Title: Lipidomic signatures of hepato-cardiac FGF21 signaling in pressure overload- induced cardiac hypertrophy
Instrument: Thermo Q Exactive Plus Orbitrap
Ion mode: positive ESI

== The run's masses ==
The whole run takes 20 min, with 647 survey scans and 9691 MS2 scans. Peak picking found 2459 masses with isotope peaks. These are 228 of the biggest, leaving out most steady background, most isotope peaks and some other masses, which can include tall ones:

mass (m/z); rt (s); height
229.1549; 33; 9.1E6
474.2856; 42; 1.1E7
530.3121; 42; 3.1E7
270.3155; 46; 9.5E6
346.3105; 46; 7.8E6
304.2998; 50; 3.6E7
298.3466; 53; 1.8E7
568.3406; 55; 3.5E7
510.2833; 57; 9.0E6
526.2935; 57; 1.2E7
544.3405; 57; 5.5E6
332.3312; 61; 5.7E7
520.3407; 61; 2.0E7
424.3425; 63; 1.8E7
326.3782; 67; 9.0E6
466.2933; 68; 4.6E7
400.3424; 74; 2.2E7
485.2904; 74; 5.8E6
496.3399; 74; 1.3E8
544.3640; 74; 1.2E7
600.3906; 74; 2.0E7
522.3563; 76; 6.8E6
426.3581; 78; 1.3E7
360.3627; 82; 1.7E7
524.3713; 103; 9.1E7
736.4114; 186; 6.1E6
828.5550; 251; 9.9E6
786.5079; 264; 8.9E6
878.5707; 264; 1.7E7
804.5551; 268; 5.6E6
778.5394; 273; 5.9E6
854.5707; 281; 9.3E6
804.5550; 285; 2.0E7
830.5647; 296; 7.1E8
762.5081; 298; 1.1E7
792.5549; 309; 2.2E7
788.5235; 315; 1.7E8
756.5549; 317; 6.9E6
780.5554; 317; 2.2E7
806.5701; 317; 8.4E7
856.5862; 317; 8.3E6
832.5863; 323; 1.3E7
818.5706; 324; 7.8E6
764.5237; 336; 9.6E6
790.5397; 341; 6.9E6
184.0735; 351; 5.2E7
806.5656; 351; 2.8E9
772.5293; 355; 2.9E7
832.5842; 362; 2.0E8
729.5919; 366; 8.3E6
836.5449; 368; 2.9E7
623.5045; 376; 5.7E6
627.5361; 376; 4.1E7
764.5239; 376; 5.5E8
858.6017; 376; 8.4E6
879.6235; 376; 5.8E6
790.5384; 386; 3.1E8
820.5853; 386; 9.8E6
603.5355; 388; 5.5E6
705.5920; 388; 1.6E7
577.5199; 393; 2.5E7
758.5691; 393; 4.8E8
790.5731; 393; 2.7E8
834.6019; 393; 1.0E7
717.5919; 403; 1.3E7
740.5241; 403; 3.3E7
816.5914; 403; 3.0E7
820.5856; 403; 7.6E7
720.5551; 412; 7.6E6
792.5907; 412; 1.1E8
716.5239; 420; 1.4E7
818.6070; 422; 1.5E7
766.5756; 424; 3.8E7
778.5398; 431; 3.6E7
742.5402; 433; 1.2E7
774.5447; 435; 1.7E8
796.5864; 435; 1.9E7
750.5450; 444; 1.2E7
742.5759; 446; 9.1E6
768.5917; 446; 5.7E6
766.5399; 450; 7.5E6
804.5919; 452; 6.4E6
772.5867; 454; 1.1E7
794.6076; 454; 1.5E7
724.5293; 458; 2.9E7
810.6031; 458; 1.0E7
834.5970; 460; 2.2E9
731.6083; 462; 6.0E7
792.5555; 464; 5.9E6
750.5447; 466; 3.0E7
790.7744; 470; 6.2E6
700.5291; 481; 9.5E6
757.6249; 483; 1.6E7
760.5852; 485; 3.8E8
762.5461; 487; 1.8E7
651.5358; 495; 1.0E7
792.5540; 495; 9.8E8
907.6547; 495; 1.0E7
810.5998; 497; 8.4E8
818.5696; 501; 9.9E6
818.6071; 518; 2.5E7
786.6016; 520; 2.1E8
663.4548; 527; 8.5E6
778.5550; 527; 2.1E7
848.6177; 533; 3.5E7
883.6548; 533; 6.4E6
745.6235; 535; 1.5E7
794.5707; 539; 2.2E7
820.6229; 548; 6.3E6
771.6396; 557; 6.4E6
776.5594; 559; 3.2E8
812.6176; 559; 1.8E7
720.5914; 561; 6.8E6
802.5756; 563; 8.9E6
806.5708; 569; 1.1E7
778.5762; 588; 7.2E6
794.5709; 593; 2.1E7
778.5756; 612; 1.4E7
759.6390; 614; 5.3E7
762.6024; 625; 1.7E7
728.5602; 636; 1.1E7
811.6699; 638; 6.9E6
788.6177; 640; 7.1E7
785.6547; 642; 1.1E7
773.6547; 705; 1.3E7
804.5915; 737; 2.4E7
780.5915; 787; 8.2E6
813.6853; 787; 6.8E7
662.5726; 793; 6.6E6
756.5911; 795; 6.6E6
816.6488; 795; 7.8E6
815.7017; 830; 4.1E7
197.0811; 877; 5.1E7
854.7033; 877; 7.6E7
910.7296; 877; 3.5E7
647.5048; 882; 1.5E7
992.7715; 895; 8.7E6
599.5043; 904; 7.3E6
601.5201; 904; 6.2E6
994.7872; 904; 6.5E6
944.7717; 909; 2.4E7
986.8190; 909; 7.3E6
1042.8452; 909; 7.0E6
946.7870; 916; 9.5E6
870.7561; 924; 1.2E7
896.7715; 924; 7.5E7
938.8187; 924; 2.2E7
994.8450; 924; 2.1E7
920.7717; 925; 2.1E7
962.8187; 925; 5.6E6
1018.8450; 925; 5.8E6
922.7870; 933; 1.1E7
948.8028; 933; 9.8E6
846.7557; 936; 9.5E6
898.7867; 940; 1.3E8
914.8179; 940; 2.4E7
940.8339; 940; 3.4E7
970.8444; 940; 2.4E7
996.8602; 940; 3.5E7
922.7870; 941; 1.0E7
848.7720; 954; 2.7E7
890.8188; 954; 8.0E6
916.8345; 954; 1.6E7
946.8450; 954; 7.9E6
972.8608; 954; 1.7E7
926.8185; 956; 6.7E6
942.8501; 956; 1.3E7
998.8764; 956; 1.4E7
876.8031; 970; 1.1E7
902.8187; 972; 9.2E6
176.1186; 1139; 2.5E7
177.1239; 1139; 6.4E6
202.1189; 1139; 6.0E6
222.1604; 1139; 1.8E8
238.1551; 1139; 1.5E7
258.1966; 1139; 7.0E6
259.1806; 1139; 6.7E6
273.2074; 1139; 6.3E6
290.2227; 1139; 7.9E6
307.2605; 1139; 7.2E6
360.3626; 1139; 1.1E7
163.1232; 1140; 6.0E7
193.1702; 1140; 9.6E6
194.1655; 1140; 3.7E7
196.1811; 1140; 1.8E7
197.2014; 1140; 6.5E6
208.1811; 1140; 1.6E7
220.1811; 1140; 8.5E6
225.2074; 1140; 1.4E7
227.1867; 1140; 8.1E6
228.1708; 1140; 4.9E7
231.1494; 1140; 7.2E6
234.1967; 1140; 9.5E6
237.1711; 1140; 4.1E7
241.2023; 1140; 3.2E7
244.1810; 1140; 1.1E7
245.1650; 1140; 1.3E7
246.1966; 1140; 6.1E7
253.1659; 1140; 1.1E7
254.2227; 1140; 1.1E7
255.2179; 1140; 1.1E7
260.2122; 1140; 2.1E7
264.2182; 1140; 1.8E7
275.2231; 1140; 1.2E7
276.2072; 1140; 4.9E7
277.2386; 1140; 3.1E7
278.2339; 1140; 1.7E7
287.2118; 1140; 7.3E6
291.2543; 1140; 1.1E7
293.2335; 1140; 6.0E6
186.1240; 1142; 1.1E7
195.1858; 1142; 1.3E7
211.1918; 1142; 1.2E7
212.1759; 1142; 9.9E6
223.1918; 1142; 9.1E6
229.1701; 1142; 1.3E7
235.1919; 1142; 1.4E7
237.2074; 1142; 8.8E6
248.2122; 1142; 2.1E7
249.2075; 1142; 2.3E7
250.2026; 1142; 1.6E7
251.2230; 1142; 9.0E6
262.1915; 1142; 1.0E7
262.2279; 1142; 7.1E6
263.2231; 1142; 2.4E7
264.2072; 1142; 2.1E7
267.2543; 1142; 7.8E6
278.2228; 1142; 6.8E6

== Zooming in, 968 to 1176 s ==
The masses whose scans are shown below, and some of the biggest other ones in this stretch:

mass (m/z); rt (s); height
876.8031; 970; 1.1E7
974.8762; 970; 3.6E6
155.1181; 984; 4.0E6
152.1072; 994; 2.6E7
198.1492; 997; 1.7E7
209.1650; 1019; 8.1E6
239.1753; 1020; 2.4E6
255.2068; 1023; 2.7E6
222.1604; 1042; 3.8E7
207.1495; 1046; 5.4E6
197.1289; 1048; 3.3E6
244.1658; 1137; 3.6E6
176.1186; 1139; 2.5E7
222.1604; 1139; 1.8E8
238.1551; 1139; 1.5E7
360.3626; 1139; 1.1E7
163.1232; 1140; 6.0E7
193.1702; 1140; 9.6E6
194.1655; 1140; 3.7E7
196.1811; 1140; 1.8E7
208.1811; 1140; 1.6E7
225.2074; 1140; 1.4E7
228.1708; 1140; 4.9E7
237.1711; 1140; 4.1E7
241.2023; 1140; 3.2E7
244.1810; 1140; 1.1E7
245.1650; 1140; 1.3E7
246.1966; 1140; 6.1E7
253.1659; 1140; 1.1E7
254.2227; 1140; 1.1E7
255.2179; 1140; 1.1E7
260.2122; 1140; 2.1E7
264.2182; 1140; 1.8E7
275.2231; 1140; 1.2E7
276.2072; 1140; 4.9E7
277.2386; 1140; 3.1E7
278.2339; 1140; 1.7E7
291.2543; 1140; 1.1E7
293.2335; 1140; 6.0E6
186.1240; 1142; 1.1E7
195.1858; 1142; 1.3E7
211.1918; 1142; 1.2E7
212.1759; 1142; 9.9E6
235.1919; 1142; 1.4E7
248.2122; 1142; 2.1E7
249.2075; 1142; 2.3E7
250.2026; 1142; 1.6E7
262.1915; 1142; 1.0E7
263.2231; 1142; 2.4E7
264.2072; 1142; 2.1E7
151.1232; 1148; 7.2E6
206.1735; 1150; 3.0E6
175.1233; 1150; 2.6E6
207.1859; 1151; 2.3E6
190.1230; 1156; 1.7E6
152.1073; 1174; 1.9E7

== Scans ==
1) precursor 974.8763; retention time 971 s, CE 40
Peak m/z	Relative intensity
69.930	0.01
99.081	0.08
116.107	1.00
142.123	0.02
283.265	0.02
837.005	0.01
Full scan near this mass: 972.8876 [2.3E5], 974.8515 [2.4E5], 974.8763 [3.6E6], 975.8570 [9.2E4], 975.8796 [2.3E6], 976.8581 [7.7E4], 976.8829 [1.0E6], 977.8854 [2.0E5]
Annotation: By mass alone: 116.107 C6H14NO+, 99.081 C6H11O+. No formula scored well. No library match.

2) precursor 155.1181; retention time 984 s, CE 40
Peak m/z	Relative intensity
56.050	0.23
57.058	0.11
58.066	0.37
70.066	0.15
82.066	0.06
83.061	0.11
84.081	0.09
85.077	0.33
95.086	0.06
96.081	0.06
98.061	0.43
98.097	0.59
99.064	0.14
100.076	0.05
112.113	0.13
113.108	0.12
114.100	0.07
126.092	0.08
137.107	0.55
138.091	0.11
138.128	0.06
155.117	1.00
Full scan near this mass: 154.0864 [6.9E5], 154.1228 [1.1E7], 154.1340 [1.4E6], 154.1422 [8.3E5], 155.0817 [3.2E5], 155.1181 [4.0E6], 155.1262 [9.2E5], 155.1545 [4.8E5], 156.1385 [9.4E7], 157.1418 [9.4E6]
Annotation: Precursor loses NH3 to 138.091, H2O to 137.107, C2H2O to 113.108, HNCO to 112.113. Formula candidates: C8H15N2O+ 0.92. Under C8H15N2O+: fragment formulas: 137.107 C8H13N2+, 126.092 C7H12NO+, 113.108 C6H13N2+, 112.113 C7H14N+, 100.076 C5H10NO+, 98.097 C6H12N+, 98.061 C5H8NO+, 96.081 C6H10N+, 95.086 C7H11+, 85.077 C4H9N2+, 84.081 C5H10N+, 83.061 C4H7N2+, 82.066 C5H8N+, 70.066 C4H8N+, 58.066 C3H8N+, 56.050 C3H6N+. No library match.

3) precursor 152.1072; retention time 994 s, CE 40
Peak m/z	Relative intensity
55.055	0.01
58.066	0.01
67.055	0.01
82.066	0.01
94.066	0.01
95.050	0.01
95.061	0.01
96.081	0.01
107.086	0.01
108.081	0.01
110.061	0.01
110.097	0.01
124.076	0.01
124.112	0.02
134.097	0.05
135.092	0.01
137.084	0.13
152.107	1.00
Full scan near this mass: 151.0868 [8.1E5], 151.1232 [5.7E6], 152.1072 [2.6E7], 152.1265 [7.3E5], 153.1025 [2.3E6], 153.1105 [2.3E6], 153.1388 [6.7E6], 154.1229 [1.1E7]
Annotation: C9H14NO+; most likely C9H13NO as [M+H]+. No structure assigned.
Fragment ions:
  152.107 C9H14NO+ precursor
  137.084 C8H11NO+•
  124.112 C8H14N+ (loss of CO)
  124.076 C7H10NO+ (loss of C2H4)
  110.097 C7H12N+ (loss of C2H2O)
  110.061 C6H8NO+ (loss of C3H6)
  108.081 C7H10N+ (loss of C2H4O)
  107.086 C8H11+ (loss of CH3NO)
  96.081 C6H10N+ (loss of C3H4O)
  95.050 C6H7O+ (loss of C3H7N)
  94.066 C6H8N+ (loss of C3H6O)
  82.066 C5H8N+ (loss of C4H6O)
  67.055 C5H7+ (loss of C4H7NO)
  58.066 C3H8N+ (loss of C6H6O)
  55.055 C4H7+ (loss of C5H7NO)

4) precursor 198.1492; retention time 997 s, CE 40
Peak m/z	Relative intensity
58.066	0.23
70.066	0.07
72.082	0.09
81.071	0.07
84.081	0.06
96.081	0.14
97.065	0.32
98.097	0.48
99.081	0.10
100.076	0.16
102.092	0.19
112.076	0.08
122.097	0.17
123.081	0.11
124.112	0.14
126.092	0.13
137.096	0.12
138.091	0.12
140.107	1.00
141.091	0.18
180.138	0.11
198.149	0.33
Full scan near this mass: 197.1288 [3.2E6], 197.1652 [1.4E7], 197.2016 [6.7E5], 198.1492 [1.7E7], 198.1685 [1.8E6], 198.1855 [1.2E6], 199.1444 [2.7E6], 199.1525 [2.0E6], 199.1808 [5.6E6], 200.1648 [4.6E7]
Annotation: C11H20NO2+; most likely C11H19NO2 as [M+H]+. No structure assigned.
Fragment ions:
  198.149 C11H20NO2+ precursor
  180.138 C11H18NO+ (loss of H2O)
  141.091 C8H13O2+ (loss of C3H7N)
  140.107 C8H14NO+ (loss of C3H6O)
  138.091 C8H12NO+ (loss of C3H8O)
  137.096 C9H13O+ (loss of C2H7NO)
  126.092 C7H12NO+ (loss of C4H8O)
  124.112 C8H14N+ (loss of C3H6O2)
  123.081 C8H11O+ (loss of C3H9NO)
  112.076 C6H10NO+ (loss of C5H10O)
  102.092 C5H12NO+ (loss of C6H8O)
  100.076 C5H10NO+ (loss of C6H10O)
  99.081 C6H11O+ (loss of C5H9NO)
  98.097 C6H12N+
  97.065 C6H9O+
  96.081 C6H10N+
  84.081 C5H10N+
  81.071 C6H9+
  72.082 C4H10N+
  70.066 C4H8N+
  58.066 C3H8N+

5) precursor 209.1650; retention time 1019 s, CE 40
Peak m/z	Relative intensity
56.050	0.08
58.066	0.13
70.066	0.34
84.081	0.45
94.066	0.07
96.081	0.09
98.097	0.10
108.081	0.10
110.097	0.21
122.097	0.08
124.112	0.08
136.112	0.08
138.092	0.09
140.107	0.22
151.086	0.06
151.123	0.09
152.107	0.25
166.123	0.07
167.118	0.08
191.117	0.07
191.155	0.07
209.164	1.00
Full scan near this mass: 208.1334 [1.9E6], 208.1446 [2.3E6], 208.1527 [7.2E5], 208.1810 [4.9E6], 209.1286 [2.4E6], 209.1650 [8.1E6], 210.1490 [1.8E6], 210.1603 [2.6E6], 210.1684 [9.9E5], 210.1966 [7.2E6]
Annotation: Precursor loses H2O to 191.155, C3H6 to 167.118. By mass alone: 124.112 C8H14N+, 110.097 C7H12N+, 108.081 C7H10N+, 98.097 C6H12N+, 96.081 C6H10N+, 94.066 C6H8N+, 84.081 C5H10N+, 70.066 C4H8N+. Commonly read as 84.081 (lysine or pipecolate immonium), 70.066 (proline immonium), though other structures fit. No formula scored well. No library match.

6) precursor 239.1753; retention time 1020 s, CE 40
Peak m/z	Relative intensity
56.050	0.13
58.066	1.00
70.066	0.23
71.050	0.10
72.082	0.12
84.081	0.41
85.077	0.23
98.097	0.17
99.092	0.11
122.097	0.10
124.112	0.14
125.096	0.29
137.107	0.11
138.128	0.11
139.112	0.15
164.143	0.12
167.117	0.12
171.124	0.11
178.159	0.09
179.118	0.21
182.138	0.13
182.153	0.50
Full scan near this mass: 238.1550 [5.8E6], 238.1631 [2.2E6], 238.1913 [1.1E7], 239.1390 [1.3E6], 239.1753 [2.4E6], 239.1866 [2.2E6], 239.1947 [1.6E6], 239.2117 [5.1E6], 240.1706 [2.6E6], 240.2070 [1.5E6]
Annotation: Best ion formula, uncertain: C13H23N2O2+. Another ion of the same compound would help confirm this. The spectrum may be mixed.
Fragment ions:
  178.159 C12H20N+ (loss of CH3NO2)
  164.143 C11H18N+ (loss of C2H5NO2)
  139.112 C9H15O+
  138.128 C9H16N+
  137.107 C8H13N2+
  125.096 C8H13O+
  124.112 C8H14N+
  99.092 C5H11N2+
  98.097 C6H12N+
  85.077 C4H9N2+
  84.081 C5H10N+
  72.082 C4H10N+
  71.050 C4H7O+
  70.066 C4H8N+
  58.066 C3H8N+
  56.050 C3H6N+

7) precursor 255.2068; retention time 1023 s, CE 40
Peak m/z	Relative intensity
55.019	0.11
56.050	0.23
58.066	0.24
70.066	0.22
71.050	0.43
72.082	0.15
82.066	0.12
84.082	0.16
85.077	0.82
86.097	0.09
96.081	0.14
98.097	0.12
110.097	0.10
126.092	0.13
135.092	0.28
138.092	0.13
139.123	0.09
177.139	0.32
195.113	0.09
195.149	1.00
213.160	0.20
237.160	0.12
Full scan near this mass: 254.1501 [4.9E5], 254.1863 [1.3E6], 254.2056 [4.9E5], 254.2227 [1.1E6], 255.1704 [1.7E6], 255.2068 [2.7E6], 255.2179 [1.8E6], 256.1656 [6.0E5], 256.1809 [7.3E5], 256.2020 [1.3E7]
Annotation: By mass alone: 126.092 C7H12NO+, 110.097 C7H12N+, 98.097 C6H12N+, 96.081 C6H10N+, 86.097 C5H12N+, 85.077 C4H9N2+, 84.082 C5H10N+, 82.066 C5H8N+, 72.082 C4H10N+, 71.050 C4H7O+, 70.066 C4H8N+. Commonly read as 84.082 (lysine or pipecolate immonium), 70.066 (proline immonium), though other structures fit. No formula scored well. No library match. The spectrum may be mixed.

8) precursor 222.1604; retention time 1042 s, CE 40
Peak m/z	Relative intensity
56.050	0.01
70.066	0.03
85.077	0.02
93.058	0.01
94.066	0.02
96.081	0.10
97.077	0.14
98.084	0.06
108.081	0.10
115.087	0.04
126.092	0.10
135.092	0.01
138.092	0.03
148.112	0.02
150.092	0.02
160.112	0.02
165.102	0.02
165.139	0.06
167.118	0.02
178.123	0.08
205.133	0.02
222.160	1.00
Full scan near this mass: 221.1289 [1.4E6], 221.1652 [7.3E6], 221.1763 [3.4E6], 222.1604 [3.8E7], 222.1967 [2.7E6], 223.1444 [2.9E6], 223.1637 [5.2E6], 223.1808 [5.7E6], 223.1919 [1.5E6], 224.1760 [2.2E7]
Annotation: Best ion formula, uncertain: C12H20N3O+.
Fragment ions:
  222.160 C12H20N3O+ precursor
  178.123 C11H16NO+ (loss of CH4N2)
  167.118 C9H15N2O+ (loss of C3H5N)
  165.139 C10H17N2+ (loss of C2H3NO)
  160.112 C11H14N+ (loss of CH6N2O)
  150.092 C9H12NO+ (loss of C3H8N2)
  148.112 C10H14N+ (loss of C2H6N2O)
  138.092 C8H12NO+ (loss of C4H8N2)
  126.092 C7H12NO+ (loss of C5H8N2)
  115.087 C5H11N2O+
  108.081 C7H10N+
  97.077 C5H9N2+
  96.081 C6H10N+
  94.066 C6H8N+
  85.077 C4H9N2+
  70.066 C4H8N+
  56.050 C3H6N+

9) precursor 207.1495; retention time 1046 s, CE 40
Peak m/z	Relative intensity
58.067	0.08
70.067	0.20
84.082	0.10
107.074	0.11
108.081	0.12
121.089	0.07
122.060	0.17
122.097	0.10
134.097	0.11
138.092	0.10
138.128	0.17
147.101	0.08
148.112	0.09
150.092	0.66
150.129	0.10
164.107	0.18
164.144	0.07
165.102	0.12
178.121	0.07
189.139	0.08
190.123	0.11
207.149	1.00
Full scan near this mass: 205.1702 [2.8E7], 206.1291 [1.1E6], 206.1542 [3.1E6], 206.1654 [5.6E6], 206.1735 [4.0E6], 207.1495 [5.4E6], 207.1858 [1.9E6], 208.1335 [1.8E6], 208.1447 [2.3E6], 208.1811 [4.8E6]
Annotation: Precursor loses NH3 to 190.123, H2O to 189.139, HNCO to 164.144. By mass alone: 150.129 C10H16N+, 122.060 C7H8NO+, 108.081 C7H10N+, 84.082 C5H10N+. Commonly read as 84.082 (lysine or pipecolate immonium), though other structures fit. No formula scored well. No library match.

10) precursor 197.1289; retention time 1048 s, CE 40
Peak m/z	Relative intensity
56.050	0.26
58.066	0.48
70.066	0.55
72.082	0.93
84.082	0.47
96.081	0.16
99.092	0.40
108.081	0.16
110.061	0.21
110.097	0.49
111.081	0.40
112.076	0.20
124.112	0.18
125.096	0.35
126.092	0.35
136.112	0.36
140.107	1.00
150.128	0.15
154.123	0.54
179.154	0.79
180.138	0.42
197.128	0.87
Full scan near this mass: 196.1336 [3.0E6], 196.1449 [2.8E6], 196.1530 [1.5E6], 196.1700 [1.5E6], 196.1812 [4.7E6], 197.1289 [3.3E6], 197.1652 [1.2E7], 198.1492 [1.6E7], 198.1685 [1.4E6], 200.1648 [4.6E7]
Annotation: C10H17N2O2+; most likely C10H16N2O2 as [M+H]+. No structure assigned. The spectrum may be mixed.
Fragment ions:
  197.128 C10H17N2O2+ precursor
  154.123 C9H16NO+ (loss of HNCO)
  140.107 C8H14NO+ (loss of C2H3NO)
  136.112 C9H14N+ (loss of CH3NO2)
  126.092 C7H12NO+ (loss of C3H5NO)
  125.096 C8H13O+ (loss of C2H4N2O)
  124.112 C8H14N+ (loss of C2H3NO2)
  112.076 C6H10NO+ (loss of C4H7NO)
  111.081 C7H11O+ (loss of C3H6N2O)
  110.097 C7H12N+ (loss of C3H5NO2)
  110.061 C6H8NO+ (loss of C4H9NO)
  108.081 C7H10N+ (loss of C3H7NO2)
  99.092 C5H11N2+ (loss of C5H6O2)
  96.081 C6H10N+
  84.082 C5H10N+
  72.082 C4H10N+
  70.066 C4H8N+
  58.066 C3H8N+
  56.050 C3H6N+

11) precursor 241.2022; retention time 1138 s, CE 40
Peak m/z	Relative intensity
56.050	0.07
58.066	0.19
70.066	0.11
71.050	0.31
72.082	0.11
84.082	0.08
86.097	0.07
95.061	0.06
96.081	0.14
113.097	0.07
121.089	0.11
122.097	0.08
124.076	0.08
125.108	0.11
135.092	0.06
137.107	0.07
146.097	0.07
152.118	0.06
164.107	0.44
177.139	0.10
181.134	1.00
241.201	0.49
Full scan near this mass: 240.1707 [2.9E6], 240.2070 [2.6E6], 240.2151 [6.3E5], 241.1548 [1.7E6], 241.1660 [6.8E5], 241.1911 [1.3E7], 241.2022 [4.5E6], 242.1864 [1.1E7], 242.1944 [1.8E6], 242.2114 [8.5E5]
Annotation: By mass alone: 125.108 C7H13N2+, 124.076 C7H10NO+, 96.081 C6H10N+, 95.061 C5H7N2+, 86.097 C5H12N+, 84.082 C5H10N+, 72.082 C4H10N+, 70.066 C4H8N+. No formula scored well. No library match. The spectrum may be mixed.

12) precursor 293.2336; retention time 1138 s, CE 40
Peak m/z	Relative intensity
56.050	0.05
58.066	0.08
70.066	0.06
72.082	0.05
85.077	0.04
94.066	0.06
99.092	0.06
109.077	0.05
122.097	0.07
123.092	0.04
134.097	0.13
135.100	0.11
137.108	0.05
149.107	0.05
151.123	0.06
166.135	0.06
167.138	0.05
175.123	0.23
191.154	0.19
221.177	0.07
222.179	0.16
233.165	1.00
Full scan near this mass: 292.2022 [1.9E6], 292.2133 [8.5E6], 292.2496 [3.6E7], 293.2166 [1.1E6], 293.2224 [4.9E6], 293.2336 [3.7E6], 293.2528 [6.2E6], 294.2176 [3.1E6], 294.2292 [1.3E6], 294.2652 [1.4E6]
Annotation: By mass alone: 166.135 C9H16N3+, 99.092 C5H11N2+, 94.066 C6H8N+, 72.082 C4H10N+, 70.066 C4H8N+. No formula scored well. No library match. The spectrum may be mixed.

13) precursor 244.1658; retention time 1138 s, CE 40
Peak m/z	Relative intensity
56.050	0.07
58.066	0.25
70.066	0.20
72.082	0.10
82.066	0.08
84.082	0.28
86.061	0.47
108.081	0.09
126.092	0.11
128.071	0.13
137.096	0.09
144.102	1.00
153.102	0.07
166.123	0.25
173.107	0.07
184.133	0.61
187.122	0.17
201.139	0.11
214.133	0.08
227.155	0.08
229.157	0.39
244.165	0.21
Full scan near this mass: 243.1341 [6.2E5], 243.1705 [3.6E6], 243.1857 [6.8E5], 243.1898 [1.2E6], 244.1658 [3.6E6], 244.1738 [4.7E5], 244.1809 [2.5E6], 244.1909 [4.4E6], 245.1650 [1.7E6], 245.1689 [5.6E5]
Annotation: Best ion formula, uncertain: C11H22N3O3+. This spectrum alone may not be enough to confirm it. The spectrum may be mixed.
Fragment ions:
  244.165 C11H22N3O3+ precursor
  166.123 C10H16NO+ (loss of CH6N2O2)
  153.102 C8H13N2O+ (loss of C3H9NO2)
  144.102 C7H14NO2+
  137.096 C9H13O+
  128.071 C6H10NO2+
  126.092 C7H12NO+
  108.081 C7H10N+
  86.061 C4H8NO+
  84.082 C5H10N+
  82.066 C5H8N+
  72.082 C4H10N+
  70.066 C4H8N+
  58.066 C3H8N+
  56.050 C3H6N+

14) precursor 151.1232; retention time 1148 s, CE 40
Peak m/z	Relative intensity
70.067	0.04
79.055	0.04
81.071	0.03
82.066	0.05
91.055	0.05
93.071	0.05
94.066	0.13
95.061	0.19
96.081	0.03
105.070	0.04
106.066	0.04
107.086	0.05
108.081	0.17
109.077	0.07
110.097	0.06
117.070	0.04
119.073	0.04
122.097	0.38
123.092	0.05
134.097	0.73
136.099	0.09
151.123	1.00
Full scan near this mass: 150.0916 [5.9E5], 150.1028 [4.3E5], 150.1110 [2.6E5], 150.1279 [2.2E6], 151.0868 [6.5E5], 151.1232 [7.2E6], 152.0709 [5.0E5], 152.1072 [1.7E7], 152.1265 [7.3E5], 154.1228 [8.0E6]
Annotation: C9H15N2+; most likely C9H14N2 as [M+H]+. No structure assigned.
Fragment ions:
  151.123 C9H15N2+ precursor
  123.092 C7H11N2+ (loss of C2H4)
  110.097 C7H12N+ (loss of C2H3N)
  109.077 C6H9N2+ (loss of C3H6)
  108.081 C7H10N+ (loss of C2H5N)
  107.086 C8H11+ (loss of CH4N2)
  106.066 C7H8N+ (loss of C2H7N)
  105.070 C8H9+ (loss of CH6N2)
  96.081 C6H10N+ (loss of C3H5N)
  95.061 C5H7N2+ (loss of C4H8)
  94.066 C6H8N+ (loss of C3H7N)
  93.071 C7H9+ (loss of C2H6N2)
  91.055 C7H7+ (loss of C2H8N2)
  82.066 C5H8N+ (loss of C4H7N)
  81.071 C6H9+ (loss of C3H6N2)
  79.055 C6H7+ (loss of C3H8N2)

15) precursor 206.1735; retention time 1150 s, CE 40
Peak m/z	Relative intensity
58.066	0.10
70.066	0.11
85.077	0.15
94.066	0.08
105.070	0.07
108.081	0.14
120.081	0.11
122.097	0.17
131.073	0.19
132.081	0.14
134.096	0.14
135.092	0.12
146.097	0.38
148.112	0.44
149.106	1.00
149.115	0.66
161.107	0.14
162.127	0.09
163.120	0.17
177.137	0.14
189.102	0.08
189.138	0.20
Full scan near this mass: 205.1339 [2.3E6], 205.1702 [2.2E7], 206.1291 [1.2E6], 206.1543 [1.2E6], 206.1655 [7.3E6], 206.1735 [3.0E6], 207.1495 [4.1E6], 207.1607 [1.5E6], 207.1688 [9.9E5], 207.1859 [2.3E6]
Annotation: Best ion formula, uncertain: C13H21N2+. What was isolated is the M+1 isotope of that ion. The spectrum may be mixed.

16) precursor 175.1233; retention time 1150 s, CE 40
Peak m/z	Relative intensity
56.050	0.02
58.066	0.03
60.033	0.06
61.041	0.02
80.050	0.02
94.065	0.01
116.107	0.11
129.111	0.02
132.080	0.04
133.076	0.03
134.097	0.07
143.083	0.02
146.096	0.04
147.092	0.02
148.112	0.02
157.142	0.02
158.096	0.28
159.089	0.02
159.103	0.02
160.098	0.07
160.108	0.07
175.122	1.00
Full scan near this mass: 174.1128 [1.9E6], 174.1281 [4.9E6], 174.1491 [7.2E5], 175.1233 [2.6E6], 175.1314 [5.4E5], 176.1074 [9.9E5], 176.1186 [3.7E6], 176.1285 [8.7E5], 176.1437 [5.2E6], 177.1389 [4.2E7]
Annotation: Precursor loses NH3 to 158.096. By mass alone: 94.065 C6H8N+, 80.050 C5H6N+, 56.050 C3H6N+. No formula scored well. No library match.

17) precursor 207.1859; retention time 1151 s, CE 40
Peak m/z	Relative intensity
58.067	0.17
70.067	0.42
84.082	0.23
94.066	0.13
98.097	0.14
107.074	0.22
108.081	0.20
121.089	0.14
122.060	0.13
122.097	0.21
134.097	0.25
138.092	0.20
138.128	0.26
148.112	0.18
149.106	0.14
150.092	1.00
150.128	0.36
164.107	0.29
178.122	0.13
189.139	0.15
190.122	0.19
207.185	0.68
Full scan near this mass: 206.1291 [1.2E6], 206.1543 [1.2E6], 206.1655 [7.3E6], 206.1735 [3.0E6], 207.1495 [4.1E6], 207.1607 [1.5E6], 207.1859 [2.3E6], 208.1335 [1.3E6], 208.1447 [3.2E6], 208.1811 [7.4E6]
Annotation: Best ion formula, uncertain: C13H23N2+. This spectrum alone may not be enough to confirm it. The spectrum may be mixed.

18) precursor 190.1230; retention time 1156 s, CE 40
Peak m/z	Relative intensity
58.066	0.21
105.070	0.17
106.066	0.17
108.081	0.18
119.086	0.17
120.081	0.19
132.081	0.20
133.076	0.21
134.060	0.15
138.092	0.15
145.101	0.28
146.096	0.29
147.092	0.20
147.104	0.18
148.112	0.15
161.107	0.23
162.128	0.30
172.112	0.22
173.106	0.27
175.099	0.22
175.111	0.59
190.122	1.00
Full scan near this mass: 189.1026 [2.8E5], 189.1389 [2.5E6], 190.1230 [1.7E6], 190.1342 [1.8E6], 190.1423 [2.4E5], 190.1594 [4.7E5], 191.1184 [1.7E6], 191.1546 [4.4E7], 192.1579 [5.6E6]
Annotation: Best ion formula, uncertain: C12H16NO+. This spectrum alone may not be enough to confirm it. The spectrum may be mixed.
Fragment ions:
  190.122 C12H16NO+ precursor
  172.112 C12H14N+ (loss of H2O)
  162.128 C11H16N+ (loss of CO)
  148.112 C10H14N+ (loss of C2H2O)
  147.104 C10H13N+•
  146.096 C10H12N+ (loss of C2H4O)
  145.101 C11H13+ (loss of CH3NO)
  138.092 C8H12NO+ (loss of C4H4)
  134.060 C8H8NO+ (loss of C4H8)
  132.081 C9H10N+ (loss of C3H6O)
  119.086 C9H11+ (loss of C3H5NO)
  108.081 C7H10N+ (loss of C5H6O)
  106.066 C7H8N+ (loss of C5H8O)
  105.070 C8H9+ (loss of C4H7NO)
  58.066 C3H8N+

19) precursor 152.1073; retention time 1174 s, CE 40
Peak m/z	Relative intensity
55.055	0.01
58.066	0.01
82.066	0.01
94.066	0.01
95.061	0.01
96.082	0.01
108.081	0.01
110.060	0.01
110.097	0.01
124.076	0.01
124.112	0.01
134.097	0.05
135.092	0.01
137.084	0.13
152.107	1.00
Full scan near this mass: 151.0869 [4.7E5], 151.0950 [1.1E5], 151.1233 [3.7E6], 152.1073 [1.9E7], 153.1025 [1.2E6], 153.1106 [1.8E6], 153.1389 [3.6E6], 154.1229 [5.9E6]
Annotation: C9H14NO+; most likely C9H13NO as [M+H]+. No structure assigned.
Fragment ions:
  152.107 C9H14NO+ precursor
  137.084 C8H11NO+•
  124.112 C8H14N+ (loss of CO)
  124.076 C7H10NO+ (loss of C2H4)
  110.097 C7H12N+ (loss of C2H2O)
  110.060 C6H8NO+ (loss of C3H6)
  108.081 C7H10N+ (loss of C2H4O)
  96.082 C6H10N+ (loss of C3H4O)
  94.066 C6H8N+ (loss of C3H6O)
  82.066 C5H8N+ (loss of C4H6O)
  58.066 C3H8N+ (loss of C6H6O)
  55.055 C4H7+ (loss of C5H7NO)

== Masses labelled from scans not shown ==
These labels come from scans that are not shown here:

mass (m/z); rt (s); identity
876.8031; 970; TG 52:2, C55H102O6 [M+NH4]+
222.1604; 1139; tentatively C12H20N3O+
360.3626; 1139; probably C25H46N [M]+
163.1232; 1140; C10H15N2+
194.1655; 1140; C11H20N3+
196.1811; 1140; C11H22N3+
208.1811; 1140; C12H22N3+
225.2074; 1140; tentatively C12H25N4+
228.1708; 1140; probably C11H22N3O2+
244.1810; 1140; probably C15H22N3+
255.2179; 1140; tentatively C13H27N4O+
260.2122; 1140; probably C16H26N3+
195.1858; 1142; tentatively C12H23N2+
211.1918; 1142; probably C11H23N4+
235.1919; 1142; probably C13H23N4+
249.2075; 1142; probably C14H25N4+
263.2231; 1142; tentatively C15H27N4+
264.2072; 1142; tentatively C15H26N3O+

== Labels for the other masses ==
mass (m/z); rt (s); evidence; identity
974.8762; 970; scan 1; unassigned
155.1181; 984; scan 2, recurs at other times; unassigned (perhaps background, or a peak's tail)
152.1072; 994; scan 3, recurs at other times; probably C9H13NO [M+H]+ (perhaps background, or a peak's tail)
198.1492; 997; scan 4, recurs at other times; probably C11H19NO2 [M+H]+ (perhaps background, or a peak's tail)
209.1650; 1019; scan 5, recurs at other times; unassigned (perhaps background, or a peak's tail)
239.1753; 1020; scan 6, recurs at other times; tentatively C13H23N2O2+ (the spectrum may be mixed) (perhaps background, or a peak's tail)
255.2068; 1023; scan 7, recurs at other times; unassigned (perhaps background, or a peak's tail)
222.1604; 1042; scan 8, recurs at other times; tentatively C12H20N3O+ (perhaps background, or a peak's tail)
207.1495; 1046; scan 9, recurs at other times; unassigned (perhaps background, or a peak's tail)
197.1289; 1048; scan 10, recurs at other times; probably C10H16N2O2 [M+H]+ (the spectrum may be mixed) (perhaps background, or a peak's tail)
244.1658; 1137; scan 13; tentatively C11H22N3O3+ (the spectrum may be mixed)
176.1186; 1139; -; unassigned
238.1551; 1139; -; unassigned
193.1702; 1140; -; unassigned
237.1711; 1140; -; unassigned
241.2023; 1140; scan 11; unassigned
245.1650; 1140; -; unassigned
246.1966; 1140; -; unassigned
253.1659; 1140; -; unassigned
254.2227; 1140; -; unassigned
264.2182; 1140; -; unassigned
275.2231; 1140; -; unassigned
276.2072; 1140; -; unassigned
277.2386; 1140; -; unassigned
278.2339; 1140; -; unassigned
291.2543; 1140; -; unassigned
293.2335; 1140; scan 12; unassigned
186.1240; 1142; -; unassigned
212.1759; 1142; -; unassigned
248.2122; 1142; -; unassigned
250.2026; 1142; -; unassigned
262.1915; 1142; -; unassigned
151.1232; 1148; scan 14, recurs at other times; probably C9H14N2 [M+H]+ (perhaps background, or a peak's tail)
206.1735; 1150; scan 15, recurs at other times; perhaps an isotope peak of C13H21N2+ (perhaps background, or a peak's tail)
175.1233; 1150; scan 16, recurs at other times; unassigned (perhaps background, or a peak's tail)
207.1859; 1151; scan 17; tentatively C13H23N2+ (the spectrum may be mixed)
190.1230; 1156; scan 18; tentatively C12H16NO+ (the spectrum may be mixed)
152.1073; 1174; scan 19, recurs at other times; probably C9H13NO [M+H]+ (perhaps background, or a peak's tail)